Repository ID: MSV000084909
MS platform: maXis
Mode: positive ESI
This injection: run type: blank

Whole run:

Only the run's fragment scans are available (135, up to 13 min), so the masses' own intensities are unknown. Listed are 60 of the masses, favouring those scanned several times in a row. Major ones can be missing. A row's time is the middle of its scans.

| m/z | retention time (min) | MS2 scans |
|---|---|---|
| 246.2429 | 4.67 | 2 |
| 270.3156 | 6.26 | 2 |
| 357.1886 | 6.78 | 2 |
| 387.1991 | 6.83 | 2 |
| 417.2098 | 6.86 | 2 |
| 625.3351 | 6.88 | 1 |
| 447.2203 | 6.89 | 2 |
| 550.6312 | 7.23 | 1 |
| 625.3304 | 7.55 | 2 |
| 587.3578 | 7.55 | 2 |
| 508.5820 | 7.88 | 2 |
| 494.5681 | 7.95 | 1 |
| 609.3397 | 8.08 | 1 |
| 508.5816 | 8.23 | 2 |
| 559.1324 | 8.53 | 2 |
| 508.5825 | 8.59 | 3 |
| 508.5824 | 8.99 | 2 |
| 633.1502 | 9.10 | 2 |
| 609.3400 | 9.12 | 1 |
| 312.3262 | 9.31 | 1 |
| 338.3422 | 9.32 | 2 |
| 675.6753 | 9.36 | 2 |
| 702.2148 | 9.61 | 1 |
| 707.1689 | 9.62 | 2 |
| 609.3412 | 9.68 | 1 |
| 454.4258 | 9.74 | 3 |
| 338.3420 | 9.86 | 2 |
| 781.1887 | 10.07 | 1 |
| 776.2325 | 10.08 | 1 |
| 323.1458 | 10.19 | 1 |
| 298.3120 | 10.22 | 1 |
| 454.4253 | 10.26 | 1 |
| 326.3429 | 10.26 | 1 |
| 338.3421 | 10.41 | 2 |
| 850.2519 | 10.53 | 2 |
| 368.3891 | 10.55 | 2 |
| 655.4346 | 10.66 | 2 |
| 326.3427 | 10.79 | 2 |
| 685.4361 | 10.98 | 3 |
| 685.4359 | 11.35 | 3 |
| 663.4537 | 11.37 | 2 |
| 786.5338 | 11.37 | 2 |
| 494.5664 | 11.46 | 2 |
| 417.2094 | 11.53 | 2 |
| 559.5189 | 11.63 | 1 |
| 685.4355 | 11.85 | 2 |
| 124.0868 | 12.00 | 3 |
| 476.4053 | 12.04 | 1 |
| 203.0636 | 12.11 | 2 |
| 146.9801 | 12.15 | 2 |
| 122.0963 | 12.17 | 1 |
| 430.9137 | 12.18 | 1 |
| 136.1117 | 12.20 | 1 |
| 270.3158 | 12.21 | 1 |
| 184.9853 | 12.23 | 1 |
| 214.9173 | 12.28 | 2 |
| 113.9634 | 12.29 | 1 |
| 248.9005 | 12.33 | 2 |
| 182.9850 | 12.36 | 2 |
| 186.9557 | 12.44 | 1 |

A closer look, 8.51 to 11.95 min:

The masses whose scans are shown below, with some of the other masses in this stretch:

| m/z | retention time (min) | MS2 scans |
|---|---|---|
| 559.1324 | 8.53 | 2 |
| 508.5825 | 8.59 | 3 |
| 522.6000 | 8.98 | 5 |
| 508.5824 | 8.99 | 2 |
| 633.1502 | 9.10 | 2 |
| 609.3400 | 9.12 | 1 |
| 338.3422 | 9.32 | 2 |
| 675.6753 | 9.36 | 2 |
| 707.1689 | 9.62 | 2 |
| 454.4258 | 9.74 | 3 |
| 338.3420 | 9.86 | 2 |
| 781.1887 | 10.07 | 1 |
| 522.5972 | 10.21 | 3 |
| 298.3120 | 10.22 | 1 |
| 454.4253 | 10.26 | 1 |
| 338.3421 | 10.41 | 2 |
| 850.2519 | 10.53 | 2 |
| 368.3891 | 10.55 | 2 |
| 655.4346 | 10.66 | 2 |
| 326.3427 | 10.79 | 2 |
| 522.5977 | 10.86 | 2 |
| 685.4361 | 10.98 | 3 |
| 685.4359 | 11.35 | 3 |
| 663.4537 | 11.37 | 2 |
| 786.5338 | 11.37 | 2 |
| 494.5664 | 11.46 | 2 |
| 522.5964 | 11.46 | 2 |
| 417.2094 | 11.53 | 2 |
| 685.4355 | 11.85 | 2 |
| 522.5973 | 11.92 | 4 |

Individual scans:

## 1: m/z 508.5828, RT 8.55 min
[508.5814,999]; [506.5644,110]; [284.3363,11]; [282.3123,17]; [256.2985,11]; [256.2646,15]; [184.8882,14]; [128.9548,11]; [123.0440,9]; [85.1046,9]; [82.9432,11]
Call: Best ion formula, uncertain: C35H74N+. A better scan would help confirm this.

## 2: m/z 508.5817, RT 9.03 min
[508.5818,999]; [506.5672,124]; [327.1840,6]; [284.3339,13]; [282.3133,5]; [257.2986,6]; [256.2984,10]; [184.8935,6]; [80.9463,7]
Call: Best ion formula, uncertain: C35H74N+.

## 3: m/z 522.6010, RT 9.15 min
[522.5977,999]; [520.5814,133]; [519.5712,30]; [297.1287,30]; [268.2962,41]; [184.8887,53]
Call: Best ion formula, uncertain: C36H76N+. A better scan would help confirm this.

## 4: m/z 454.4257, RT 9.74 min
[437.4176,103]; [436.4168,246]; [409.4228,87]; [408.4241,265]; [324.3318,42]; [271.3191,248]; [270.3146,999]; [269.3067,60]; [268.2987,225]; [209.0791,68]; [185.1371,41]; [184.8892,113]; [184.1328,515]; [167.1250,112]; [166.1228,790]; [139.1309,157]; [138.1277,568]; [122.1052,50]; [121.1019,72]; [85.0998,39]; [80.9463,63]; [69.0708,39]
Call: Tentatively 10-(octadecylamino)-10-oxodecanoic acid, CCCCCCCCCCCCCCCCCCNC(=O)CCCCCCCCC(=O)O or a related isomer (C28H55NO3, [M+H]+). Likely class: Fatty Acyls.
Peak assignments:
- 121.1019 C9H13+
- 138.1277 C9H16N+
- 166.1228 C10H16NO+
- 184.1328 C10H18NO2+
- 268.2987 C18H38N+ (C10H18O3 lost)
- 270.3146 C18H40N+ (C10H16O3 lost)
- 436.4168 C28H54NO2+ (H2O lost)

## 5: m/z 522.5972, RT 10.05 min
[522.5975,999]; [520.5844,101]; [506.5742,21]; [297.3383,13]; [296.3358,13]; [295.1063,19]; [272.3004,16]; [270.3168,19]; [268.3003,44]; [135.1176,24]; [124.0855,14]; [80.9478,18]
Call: Best ion formula, uncertain: C36H76N+.

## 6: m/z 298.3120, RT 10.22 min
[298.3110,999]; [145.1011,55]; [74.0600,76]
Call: Ion formula C19H40NO+; adduct and structure open. A better scan would help confirm this.
Peak assignments:
- 74.0600 C3H8NO+
- 298.3110 precursor

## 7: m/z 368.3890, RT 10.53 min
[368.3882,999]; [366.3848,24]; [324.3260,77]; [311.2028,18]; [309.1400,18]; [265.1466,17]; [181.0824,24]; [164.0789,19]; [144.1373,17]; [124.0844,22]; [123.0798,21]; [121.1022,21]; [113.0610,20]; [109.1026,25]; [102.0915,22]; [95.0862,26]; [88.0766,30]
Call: Best ion formula, uncertain: C24H50NO+. A better scan would help confirm this.

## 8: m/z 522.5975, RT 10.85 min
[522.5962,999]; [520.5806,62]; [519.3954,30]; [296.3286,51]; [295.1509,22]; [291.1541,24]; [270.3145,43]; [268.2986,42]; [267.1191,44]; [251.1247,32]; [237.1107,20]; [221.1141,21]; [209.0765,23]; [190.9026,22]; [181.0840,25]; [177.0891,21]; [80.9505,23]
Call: Best ion formula, uncertain: C36H76N+.

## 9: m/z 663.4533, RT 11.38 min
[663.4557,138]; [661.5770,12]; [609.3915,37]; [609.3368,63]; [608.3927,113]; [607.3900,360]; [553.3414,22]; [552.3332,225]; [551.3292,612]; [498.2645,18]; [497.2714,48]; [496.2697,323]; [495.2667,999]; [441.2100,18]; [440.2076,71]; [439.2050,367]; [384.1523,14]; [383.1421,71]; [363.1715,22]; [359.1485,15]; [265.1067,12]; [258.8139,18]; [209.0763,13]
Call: Likely Tris(2,4-di-tert-butylphenyl)phosphate, CC(C)(C)c1ccc(OP(=O)(Oc2ccc(C(C)(C)C)cc2C(C)(C)C)Oc2ccc(C(C)(C)C)cc2C(C)(C)C)c(C(C)(C)C)c1 (C42H63O4P, [M+H]+). Likely class: Organic phosphoric acids and derivatives.
Peak assignments:
- 383.1421 C22H24O4P+
- 439.2050 C26H32O4P+
- 495.2667 C30H40O4P+ (C12H24 lost)
- 551.3292 C34H48O4P+ (C8H16 lost)
- 607.3900 C38H56O4P+ (C4H8 lost)
- 663.4557 precursor
Ranked candidates for C42H63O4P [M+H]+:
- Tris(2,4-di-tert-butylphenyl)phosphate, CC(C)(C)c1ccc(OP(=O)(Oc2ccc(C(C)(C)C)cc2C(C)(C)C)Oc2ccc(C(C)(C)C)cc2C(C)(C)C)c(C(C)(C)C)c1 0.76
- tris(3,5-ditert-butylphenyl) phosphate, CC(C)(C)c1cc(OP(=O)(Oc2cc(C(C)(C)C)cc(C(C)(C)C)c2)Oc2cc(C(C)(C)C)cc(C(C)(C)C)c2)cc(C(C)(C)C)c1 0.04
- something else 0.20

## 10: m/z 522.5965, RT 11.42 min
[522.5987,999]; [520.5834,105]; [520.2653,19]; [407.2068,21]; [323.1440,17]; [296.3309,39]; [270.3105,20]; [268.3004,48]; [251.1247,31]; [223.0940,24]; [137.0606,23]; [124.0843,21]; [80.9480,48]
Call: Best ion formula, uncertain: C36H76N+.

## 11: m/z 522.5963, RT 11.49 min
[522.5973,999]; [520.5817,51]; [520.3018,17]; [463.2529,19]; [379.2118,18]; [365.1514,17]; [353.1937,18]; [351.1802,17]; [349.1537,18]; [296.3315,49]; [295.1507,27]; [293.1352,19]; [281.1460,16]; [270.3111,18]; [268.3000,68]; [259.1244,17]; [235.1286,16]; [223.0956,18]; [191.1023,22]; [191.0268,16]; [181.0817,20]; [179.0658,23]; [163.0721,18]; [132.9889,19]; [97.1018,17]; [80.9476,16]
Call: Best ion formula, uncertain: C36H76N+.

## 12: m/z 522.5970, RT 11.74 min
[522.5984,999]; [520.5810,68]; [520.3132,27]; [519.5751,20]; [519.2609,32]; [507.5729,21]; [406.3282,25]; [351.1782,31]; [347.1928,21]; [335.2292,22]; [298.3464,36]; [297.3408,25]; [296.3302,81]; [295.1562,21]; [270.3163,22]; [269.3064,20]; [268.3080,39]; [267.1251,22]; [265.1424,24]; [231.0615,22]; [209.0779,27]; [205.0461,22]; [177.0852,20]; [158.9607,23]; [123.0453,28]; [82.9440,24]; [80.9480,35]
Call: Best ion formula, uncertain: C36H76N+.

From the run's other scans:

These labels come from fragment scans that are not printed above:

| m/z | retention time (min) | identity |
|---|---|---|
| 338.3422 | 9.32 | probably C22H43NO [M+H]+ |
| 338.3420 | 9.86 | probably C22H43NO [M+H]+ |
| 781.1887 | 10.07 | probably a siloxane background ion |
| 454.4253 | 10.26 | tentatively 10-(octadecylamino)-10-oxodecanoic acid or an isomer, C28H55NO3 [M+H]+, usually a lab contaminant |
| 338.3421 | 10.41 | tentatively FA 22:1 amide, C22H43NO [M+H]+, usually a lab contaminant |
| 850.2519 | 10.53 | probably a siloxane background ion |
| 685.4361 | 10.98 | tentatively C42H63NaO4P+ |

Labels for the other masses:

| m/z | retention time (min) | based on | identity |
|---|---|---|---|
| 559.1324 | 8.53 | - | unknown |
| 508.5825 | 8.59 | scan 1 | tentatively C35H74N+ |
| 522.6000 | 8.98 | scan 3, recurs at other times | tentatively C36H76N+ (perhaps background, or a peak's tail) |
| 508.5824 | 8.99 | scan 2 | tentatively C35H74N+ |
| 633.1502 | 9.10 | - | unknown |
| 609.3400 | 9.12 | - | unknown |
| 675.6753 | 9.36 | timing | probably [2M+H]+ of the molecule that gives 338.3422 (C22H43NO) |
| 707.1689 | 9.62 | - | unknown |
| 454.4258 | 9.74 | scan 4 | tentatively 10-(octadecylamino)-10-oxodecanoic acid or an isomer, C28H55NO3 [M+H]+, usually a lab contaminant |
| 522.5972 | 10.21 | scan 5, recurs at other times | tentatively C36H76N+ (perhaps background, or a peak's tail) |
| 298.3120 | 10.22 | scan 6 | probably C19H40NO+ |
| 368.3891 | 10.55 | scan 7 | tentatively C24H50NO+ |
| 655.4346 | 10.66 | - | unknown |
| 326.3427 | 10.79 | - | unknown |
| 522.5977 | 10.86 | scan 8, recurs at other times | tentatively C36H76N+ (perhaps background, or a peak's tail) |
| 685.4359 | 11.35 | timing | probably [M+Na]+ of the molecule that gives 663.4537 (likely Tris(2,4-di-tert-butylphenyl)phosphate), usually a lab contaminant |
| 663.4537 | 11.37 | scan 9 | likely Tris(2,4-di-tert-butylphenyl)phosphate, C42H63O4P [M+H]+, usually a lab contaminant |
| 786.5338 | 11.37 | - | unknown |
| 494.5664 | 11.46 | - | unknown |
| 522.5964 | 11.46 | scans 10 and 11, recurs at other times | tentatively C36H76N+ (perhaps background, or a peak's tail) |
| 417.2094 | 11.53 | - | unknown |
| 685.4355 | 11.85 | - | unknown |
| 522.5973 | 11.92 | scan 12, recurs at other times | tentatively C36H76N+ (perhaps background, or a peak's tail) |

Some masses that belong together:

- At 9.32 min, 2 masses probably come from one molecule, C22H43NO: 338.3422 [M+H]+ and 675.6753 [2M+H]+.
- At 11.37 min, 2 masses probably come from one molecule, likely Tris(2,4-di-tert-butylphenyl)phosphate (C42H63O4P), usually a lab contaminant: 663.4537 [M+H]+ and 685.4359 [M+Na]+.